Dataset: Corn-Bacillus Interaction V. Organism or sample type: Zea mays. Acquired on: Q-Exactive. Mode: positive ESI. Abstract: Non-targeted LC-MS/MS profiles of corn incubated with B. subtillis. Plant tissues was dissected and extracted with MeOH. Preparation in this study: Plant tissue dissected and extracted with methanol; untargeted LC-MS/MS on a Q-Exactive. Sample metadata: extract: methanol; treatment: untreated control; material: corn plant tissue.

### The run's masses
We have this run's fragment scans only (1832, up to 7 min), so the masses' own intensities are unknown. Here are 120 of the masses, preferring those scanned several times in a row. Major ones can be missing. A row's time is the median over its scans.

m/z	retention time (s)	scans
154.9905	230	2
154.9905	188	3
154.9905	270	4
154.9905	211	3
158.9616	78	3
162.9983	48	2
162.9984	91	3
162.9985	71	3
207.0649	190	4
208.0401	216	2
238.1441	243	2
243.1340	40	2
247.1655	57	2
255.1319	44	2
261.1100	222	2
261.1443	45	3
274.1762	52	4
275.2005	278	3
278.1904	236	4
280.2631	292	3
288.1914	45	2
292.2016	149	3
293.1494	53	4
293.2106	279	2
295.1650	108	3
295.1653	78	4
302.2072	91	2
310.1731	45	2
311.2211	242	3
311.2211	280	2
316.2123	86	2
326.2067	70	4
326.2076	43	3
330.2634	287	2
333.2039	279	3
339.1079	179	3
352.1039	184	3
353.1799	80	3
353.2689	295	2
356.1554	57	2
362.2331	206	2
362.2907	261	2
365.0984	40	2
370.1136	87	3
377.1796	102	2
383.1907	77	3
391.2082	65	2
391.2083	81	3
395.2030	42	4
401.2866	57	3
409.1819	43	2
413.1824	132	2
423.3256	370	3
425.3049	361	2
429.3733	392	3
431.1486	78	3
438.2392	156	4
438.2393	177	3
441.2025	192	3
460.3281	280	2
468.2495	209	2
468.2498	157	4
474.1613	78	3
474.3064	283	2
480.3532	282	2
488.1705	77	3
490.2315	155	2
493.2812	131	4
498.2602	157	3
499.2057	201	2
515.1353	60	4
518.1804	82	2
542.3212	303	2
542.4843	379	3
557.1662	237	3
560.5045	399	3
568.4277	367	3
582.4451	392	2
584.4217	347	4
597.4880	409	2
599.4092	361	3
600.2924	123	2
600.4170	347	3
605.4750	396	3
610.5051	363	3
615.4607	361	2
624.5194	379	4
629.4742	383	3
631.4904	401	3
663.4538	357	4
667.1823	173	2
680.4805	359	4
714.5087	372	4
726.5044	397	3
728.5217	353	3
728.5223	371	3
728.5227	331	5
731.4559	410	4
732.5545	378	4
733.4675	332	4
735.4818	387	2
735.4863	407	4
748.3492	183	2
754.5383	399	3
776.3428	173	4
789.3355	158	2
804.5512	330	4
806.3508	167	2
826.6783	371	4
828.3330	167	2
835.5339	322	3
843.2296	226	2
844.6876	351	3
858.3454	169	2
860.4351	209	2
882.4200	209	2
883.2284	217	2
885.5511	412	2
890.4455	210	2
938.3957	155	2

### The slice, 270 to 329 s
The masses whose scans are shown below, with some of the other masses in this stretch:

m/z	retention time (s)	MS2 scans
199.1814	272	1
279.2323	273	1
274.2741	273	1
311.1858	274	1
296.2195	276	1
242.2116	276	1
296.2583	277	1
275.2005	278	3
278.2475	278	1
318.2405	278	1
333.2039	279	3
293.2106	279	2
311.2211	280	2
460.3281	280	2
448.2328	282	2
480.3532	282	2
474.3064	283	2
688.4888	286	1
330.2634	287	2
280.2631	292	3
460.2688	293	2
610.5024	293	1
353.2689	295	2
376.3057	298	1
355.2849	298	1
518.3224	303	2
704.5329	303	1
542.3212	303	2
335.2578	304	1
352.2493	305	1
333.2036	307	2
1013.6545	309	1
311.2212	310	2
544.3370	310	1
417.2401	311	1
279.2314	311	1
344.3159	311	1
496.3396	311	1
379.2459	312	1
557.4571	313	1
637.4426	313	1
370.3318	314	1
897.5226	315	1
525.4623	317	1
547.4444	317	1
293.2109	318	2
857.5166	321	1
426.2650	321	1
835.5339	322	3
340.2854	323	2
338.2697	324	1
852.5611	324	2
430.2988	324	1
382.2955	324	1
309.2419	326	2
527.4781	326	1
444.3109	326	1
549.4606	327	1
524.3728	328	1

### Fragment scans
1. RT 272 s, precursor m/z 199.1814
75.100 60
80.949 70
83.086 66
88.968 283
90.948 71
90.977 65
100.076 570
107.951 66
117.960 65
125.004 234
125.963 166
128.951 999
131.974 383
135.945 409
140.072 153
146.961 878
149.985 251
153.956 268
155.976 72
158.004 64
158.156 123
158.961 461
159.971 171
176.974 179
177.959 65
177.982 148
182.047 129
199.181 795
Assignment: Ion formula probably C11H23N2O+. This spectrum alone may not be enough to confirm it. Some main peaks are unassigned, so the spectrum may be mixed.

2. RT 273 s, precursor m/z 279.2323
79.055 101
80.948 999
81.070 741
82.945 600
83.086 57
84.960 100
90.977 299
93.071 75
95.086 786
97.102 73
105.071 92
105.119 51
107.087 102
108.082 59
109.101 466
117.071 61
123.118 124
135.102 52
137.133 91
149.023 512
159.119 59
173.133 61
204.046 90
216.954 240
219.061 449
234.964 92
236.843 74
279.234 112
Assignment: Composition C18H31O2+; not identified further. A better scan would help confirm this.

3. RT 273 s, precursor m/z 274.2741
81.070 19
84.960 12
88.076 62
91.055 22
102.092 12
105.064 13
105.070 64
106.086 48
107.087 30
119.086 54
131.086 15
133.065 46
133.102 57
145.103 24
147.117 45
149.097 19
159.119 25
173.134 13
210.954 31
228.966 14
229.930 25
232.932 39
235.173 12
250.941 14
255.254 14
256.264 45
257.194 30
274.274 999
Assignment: Composition C16H36NO2+; not identified further.

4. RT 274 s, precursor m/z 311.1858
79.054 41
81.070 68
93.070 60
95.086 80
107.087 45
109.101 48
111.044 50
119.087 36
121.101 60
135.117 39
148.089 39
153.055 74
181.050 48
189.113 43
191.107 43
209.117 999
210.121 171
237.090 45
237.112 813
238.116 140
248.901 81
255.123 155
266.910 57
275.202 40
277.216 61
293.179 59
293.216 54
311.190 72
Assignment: Likely formula C17H26O5 ([M+H]+, ion C17H27O5+). Estimated probability 0.87.
Peak assignments: 255.123: C13H19O5+ (loss of C4H8) | 237.112: C13H17O4+ (loss of C4H10O) | 209.117: C12H17O3+ (loss of C5H10O2) | 191.107: C12H15O2+ (loss of C5H12O3) | 189.113: C9H17O4+ (loss of C8H10O) | 181.050: C9H9O4+ (loss of C8H18O) | 153.055: C8H9O3+ (loss of C9H18O2) | 121.101: C9H13+ (loss of C8H14O5) | 111.044: C6H7O2+ | 109.101: C8H13+ | 95.086: C7H11+ | 93.070: C7H9+ | 81.070: C6H9+ | 79.054: C6H7+

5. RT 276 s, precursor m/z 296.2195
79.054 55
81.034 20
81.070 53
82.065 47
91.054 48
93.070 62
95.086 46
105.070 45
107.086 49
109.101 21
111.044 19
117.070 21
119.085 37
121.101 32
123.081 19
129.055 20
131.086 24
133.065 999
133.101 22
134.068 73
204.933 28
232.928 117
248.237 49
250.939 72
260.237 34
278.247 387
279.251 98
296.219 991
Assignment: Fragments with one fitting formula: 93.070 C7H9+, 81.070 C6H9+, 79.054 C6H7+.

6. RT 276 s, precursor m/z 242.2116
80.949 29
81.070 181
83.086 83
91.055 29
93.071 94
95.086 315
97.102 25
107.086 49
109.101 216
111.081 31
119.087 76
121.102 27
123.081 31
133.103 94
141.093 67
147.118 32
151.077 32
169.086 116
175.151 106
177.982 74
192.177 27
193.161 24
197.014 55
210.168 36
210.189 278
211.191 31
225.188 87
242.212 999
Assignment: Ion formula probably C14H28NO2+. This spectrum alone may not be enough to confirm it.

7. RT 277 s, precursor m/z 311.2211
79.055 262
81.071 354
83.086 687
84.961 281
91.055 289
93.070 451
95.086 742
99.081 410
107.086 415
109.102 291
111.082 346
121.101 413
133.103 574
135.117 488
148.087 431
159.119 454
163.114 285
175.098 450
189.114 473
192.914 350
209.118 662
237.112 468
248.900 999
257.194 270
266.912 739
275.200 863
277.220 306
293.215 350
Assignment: Composition C18H31O4+; not identified further.

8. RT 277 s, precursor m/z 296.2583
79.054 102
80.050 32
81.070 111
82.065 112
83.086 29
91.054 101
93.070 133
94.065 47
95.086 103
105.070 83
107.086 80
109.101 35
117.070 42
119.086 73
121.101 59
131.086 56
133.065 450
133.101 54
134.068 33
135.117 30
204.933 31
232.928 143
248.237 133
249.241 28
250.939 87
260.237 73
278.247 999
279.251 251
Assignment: Composition C18H34NO2+; not identified further. Estimated probability 1.00.
Peak assignments: 278.247: C18H32NO+ (loss of H2O) | 260.237: C18H30N+ (loss of 2 H2O) | 248.237: C17H30N+ (loss of CH4O2) | 133.101: C10H13+ | 133.065: C9H9O+ | 131.086: C10H11+ | 121.101: C9H13+ (loss of C9H21NO2) | 119.086: C9H11+ | 117.070: C9H9+ | 107.086: C8H11+ (loss of C10H23NO2) | 105.070: C8H9+ | 95.086: C7H11+ | 94.065: C6H8N+ | 93.070: C7H9+ | 91.054: C7H7+ | 82.065: C5H8N+ | 81.070: C6H9+ | 79.054: C6H7+

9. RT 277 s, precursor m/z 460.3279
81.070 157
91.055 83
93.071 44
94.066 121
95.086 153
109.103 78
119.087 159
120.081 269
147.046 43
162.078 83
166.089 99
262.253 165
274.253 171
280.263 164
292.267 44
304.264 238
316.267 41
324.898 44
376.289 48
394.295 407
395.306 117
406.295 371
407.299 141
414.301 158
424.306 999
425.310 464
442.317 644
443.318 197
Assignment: Composition C24H46NO7+; not identified further. A better scan would help confirm this. Estimated probability 0.91.
Peak assignments: 442.317: C24H44NO6+ (loss of H2O) | 424.306: C24H42NO5+ (loss of 2 H2O) | 406.295: C24H40NO4+ (loss of 3 H2O) | 394.295: C23H40NO4+ | 280.263: C18H34NO+ (loss of C6H12O6) | 262.253: C18H32N+ (loss of C6H14O7) | 120.081: C8H10N+ | 95.086: C7H11+ | 94.066: C6H8N+ | 93.071: C7H9+ | 91.055: C7H7+ | 81.070: C6H9+

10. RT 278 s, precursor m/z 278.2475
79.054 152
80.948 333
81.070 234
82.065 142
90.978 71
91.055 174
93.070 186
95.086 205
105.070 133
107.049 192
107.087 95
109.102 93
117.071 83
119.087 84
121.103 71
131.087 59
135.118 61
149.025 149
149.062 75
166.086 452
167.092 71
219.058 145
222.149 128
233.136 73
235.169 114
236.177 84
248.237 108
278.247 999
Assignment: Composition C18H32NO+; not identified further. A better scan would help confirm this.

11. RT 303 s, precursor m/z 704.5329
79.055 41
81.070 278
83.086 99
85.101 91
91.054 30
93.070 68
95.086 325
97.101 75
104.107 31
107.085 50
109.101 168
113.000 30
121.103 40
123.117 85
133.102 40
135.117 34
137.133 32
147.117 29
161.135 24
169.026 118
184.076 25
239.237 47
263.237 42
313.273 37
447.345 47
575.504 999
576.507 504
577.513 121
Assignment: Fragments with one fitting formula: 123.117 C9H15+, 109.101 C8H13+, 107.085 C8H11+, 97.101 C7H13+, 95.086 C7H11+, 93.070 C7H9+, 85.101 C6H13+, 83.086 C6H11+, 81.070 C6H9+.

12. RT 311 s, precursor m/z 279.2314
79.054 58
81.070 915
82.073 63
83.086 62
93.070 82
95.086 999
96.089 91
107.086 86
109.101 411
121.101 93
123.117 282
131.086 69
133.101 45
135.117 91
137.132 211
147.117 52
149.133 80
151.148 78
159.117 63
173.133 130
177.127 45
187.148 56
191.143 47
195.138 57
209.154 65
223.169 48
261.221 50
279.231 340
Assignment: C18H30O2, seen as [M+H]+: FA 18:3. Compound class: fatty acid.
Peak assignments: 279.231: C18H31O2+ precursor | 261.221: C18H29O+ (loss of H2O) | 223.169: C14H23O2+ (loss of C4H8) | 209.154: C13H21O2+ (loss of C5H10) | 195.138: C12H19O2+ (loss of C6H12) | 191.143: C13H19O+ (loss of C5H12O) | 177.127: C12H17O+ (loss of C6H14O) | 151.148: C11H19+ (loss of C7H12O2) | 149.133: C11H17+ (loss of C7H14O2) | 147.117: C11H15+ (loss of C7H16O2) | 137.132: C10H17+ (loss of C8H14O2) | 135.117: C10H15+ (loss of C8H16O2) | 133.101: C10H13+ (loss of C8H18O2) | 131.086: C10H11+ | 123.117: C9H15+ (loss of C9H16O2) | 121.101: C9H13+ (loss of C9H18O2) | 109.101: C8H13+ (loss of C10H18O2) | 107.086: C8H11+ (loss of C10H20O2) | 95.086: C7H11+ (loss of C11H20O2) | 93.070: C7H9+ (loss of C11H22O2) | 83.086: C6H11+ (loss of C12H20O2) | 81.070: C6H9+ (loss of C12H22O2) | 79.054: C6H7+

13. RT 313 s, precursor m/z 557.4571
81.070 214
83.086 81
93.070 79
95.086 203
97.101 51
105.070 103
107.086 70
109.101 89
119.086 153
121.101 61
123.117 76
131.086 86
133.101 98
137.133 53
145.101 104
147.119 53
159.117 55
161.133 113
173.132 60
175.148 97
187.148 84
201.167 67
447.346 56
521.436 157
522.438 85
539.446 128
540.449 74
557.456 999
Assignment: Comes out with scan 12, and the two masses fit one molecule, C18H30O2, as [M+H]+ there and [2M+H]+ here. That would make the ion C36H61O4+.
Peak assignments: 557.456: C36H61O4+ precursor | 539.446: C36H59O3+ (loss of H2O) | 521.436: C36H57O2+ (loss of 2 H2O) | 447.346: C28H47O4+ (loss of C8H14) | 187.148: C14H19+ | 175.148: C13H19+ | 173.132: C13H17+ | 161.133: C12H17+ | 159.117: C12H15+ | 145.101: C11H13+ | 137.133: C10H17+ | 133.101: C10H13+ | 131.086: C10H11+ | 123.117: C9H15+ | 121.101: C9H13+ | 119.086: C9H11+ | 109.101: C8H13+ | 107.086: C8H11+ | 105.070: C8H9+ | 97.101: C7H13+ | 95.086: C7H11+ | 93.070: C7H9+ | 83.086: C6H11+ | 81.070: C6H9+

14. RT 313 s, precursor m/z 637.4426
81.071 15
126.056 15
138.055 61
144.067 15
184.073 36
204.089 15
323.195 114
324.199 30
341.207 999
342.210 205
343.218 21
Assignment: Tentative formulas, best first: C35H61N2O8+, score 0.14.

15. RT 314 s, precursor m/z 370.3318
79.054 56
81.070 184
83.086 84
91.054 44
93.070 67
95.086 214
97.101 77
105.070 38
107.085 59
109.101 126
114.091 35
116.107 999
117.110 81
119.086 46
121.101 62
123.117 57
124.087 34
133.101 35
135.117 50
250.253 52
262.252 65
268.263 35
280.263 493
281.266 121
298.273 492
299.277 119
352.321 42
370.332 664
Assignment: A weak lead: Cer 22:1;O2, C22H43NO3, [M+H]+. Estimated probability 0.61.
Peak assignments: 370.332: C22H44NO3+ precursor | 352.321: C22H42NO2+ (loss of H2O) | 298.273: C18H36NO2+ (loss of C4H8O) | 280.263: C18H34NO+ (loss of C4H10O2) | 250.253: C17H32N+ (loss of C5H12O3) | 135.117: C10H15+ | 123.117: C9H15+ | 121.101: C9H13+ | 119.086: C9H11+ | 116.107: C6H14NO+ | 109.101: C8H13+ | 107.085: C8H11+ | 97.101: C7H13+ | 95.086: C7H11+ | 93.070: C7H9+ | 91.054: C7H7+ | 83.086: C6H11+ | 81.070: C6H9+ | 79.054: C6H7+

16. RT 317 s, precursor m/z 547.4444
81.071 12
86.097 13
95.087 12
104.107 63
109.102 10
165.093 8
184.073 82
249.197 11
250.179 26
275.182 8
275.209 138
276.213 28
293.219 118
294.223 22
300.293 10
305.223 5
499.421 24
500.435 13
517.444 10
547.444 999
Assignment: Fragments with one fitting formula: 109.102 C8H13+, 104.107 C5H14NO+, 95.087 C7H11+, 86.097 C5H12N+, 81.071 C6H9+. Commonly read as 104.107 (choline), though other structures fit.

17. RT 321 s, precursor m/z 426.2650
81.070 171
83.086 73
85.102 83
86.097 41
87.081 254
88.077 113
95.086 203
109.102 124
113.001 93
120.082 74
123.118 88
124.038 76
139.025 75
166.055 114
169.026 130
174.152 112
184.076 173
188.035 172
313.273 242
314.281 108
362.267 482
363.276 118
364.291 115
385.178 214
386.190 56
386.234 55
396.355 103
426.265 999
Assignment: Fragments with one fitting formula: 109.102 C8H13+, 95.086 C7H11+, 88.077 C4H10NO+, 86.097 C5H12N+, 85.102 C6H13+, 83.086 C6H11+, 81.070 C6H9+.

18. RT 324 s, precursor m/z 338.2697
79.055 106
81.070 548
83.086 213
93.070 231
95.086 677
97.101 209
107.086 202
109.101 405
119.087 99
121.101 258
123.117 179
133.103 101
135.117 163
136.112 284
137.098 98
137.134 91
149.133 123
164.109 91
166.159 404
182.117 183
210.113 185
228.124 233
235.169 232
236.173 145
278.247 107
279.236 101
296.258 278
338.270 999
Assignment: Composition C20H36NO3+; not identified further. Estimated probability 1.00.
Peak assignments: 338.270: C20H36NO3+ precursor | 296.258: C18H34NO2+ (loss of C2H2O) | 278.247: C18H32NO+ (loss of C2H4O2) | 235.169: C15H23O2+ (loss of C5H13NO) | 210.113: C11H16NO3+ (loss of C9H20) | 182.117: C10H16NO2+ (loss of C10H20O) | 166.159: C11H20N+ (loss of C9H16O3) | 149.133: C11H17+ (loss of C9H19NO3) | 136.112: C9H14N+ | 135.117: C10H15+ | 123.117: C9H15+ | 121.101: C9H13+ | 109.101: C8H13+ | 107.086: C8H11+ | 97.101: C7H13+ | 95.086: C7H11+ | 93.070: C7H9+ | 83.086: C6H11+ | 81.070: C6H9+ | 79.055: C6H7+

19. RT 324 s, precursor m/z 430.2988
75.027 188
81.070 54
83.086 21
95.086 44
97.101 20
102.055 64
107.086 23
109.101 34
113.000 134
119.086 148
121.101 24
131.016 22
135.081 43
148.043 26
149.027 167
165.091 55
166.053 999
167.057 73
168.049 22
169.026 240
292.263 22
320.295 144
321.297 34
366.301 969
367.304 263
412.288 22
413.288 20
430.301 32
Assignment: Likely formula C23H43NO4S ([M+H]+, ion C23H44NO4S+). Estimated probability 0.95. Likely class: Carboxylic acids and derivatives.
Peak assignments: 430.301: C23H44NO4S+ precursor | 366.301: C22H40NO3+ (loss of CH4OS) | 320.295: C21H38NO+ (loss of C2H6O3S) | 166.053: C5H12NO3S+ | 165.091: C10H13O2+ | 149.027: C5H9O3S+ | 135.081: C9H11O+ | 119.086: C9H11+ | 102.055: C4H8NO2+ | 95.086: C7H11+ | 81.070: C6H9+ | 75.027: C3H7S+

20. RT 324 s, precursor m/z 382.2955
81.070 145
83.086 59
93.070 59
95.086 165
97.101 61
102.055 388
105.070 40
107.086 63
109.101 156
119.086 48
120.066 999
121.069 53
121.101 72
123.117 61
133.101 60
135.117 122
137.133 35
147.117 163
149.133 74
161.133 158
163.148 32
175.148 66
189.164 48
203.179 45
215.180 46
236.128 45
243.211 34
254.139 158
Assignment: Composition C22H40NO4+; not identified further. Estimated probability 1.00.
Peak assignments: 254.139: C13H20NO4+ (loss of C9H20) | 203.179: C15H23+ (loss of C7H17NO4) | 189.164: C14H21+ (loss of C8H19NO4) | 175.148: C13H19+ | 161.133: C12H17+ | 149.133: C11H17+ | 147.117: C11H15+ | 135.117: C10H15+ | 133.101: C10H13+ | 123.117: C9H15+ | 121.101: C9H13+ | 120.066: C4H10NO3+ | 119.086: C9H11+ | 109.101: C8H13+ | 107.086: C8H11+ | 105.070: C8H9+ | 102.055: C4H8NO2+ | 97.101: C7H13+ | 95.086: C7H11+ | 93.070: C7H9+ | 83.086: C6H11+ | 81.070: C6H9+

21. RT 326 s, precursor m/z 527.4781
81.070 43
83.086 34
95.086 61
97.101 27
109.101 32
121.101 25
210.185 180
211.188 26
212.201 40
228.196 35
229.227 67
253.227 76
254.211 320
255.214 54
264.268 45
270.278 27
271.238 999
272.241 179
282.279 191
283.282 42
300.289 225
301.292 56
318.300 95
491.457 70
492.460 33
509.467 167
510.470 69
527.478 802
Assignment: Likely formula C31H62N2O4 ([M+H]+, ion C31H63N2O4+). Estimated probability 0.72.
Peak assignments: 527.478: C31H63N2O4+ precursor | 509.467: C31H61N2O3+ (loss of H2O) | 491.457: C31H59N2O2+ (loss of 2 H2O) | 318.300: C18H40NO3+ | 300.289: C18H38NO2+ | 282.279: C18H36NO+ | 271.238: C15H31N2O2+ | 264.268: C18H34N+ | 254.211: C15H28NO2+ | 253.227: C15H29N2O+ | 229.227: C13H29N2O+ | 212.201: C13H26NO+ | 210.185: C13H24NO+ | 95.086: C7H11+ | 81.070: C6H9+

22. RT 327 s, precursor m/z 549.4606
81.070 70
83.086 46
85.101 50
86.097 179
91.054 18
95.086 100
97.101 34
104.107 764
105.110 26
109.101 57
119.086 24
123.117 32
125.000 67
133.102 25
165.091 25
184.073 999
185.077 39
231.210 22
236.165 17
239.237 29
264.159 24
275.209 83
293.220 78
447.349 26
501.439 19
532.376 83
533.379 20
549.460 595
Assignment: Appears at about the same time as scan 21, and the two masses fit one molecule, C31H62N2O4, as [M+H]+ there and [M+Na]+ here. Without that clue: Fragments with one fitting formula: 109.101 C8H13+, 104.107 C5H14NO+, 95.086 C7H11+, 86.097 C5H12N+, 85.101 C6H13+, 81.070 C6H9+. Commonly read as 104.107 (choline), though other structures fit.

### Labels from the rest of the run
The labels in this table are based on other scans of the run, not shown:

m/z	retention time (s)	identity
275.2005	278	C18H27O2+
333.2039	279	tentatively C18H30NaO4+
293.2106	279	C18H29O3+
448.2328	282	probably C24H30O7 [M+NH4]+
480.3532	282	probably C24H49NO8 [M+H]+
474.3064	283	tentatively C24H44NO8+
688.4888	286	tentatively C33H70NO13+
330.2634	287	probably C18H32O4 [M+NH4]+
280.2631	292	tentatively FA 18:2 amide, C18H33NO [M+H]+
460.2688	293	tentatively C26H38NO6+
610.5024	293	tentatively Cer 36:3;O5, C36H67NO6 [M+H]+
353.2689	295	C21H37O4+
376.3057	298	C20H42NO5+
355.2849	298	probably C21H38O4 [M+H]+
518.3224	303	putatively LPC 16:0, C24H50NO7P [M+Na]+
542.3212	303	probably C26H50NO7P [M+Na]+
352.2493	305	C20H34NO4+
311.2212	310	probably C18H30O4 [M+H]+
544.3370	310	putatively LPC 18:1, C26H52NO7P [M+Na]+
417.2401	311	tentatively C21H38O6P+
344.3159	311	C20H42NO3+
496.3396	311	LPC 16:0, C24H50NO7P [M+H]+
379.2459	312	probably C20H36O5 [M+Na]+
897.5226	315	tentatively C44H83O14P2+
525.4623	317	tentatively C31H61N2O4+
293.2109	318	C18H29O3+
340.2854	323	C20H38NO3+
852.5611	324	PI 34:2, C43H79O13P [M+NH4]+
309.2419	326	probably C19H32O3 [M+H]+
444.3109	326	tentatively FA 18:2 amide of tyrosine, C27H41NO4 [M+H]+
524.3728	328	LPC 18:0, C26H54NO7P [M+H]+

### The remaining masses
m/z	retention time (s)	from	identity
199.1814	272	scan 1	tentatively C11H23N2O+ (the spectrum may be mixed)
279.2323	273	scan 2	probably C18H31O2+
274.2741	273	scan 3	probably C16H36NO2+
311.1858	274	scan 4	probably C17H26O5 [M+H]+
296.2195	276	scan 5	not assigned
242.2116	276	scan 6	tentatively C14H28NO2+
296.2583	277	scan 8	C18H34NO2+
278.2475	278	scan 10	probably C18H32NO+
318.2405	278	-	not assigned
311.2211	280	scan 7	probably C18H31O4+
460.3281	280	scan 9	probably C24H46NO7+
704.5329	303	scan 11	not assigned
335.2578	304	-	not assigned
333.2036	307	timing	probably [M+Na]+ of the molecule that gives 311.2212 (C18H30O4)
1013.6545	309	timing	probably [2M+Na]+ of the molecule that gives 496.3396 (LPC 16:0)
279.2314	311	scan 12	putatively FA 18:3, C18H30O2 [M+H]+
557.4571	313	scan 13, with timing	probably [2M+H]+ of the molecule that gives 279.2314 (putatively FA 18:3)
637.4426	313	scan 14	not assigned
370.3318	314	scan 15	tentatively Cer 22:1;O2, C22H43NO3 [M+H]+
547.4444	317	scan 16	not assigned
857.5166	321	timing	probably [M+Na]+ of the molecule that gives 852.5611 (PI 34:2)
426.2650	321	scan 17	not assigned
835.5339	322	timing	probably [M+H]+ of the molecule that gives 852.5611 (PI 34:2)
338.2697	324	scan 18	C20H36NO3+
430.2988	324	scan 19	probably C23H43NO4S [M+H]+
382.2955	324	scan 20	C22H40NO4+
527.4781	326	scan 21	probably C31H62N2O4 [M+H]+
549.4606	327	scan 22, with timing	probably [M+Na]+ of the molecule that gives 527.4781 (C31H62N2O4)

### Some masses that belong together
- At 310 s, 2 masses probably come from one molecule, C18H30O4: 311.2212 [M+H]+ and 333.2036 [M+Na]+.
- At 311 s, 2 masses probably come from one molecule, putatively FA 18:3 (C18H30O2): 279.2314 [M+H]+ and 557.4571 [2M+H]+.
- At 311 s, 2 masses probably come from one molecule, LPC 16:0 (C24H50NO7P): 496.3396 [M+H]+ and 1013.6545 [2M+Na]+.
- At 324 s, 3 masses probably come from one molecule, PI 34:2 (C43H79O13P): 852.5611 [M+NH4]+, 835.5339 [M+H]+ and 857.5166 [M+Na]+.
- At 326 s, 2 masses probably come from one molecule, C31H62N2O4: 527.4781 [M+H]+ and 549.4606 [M+Na]+.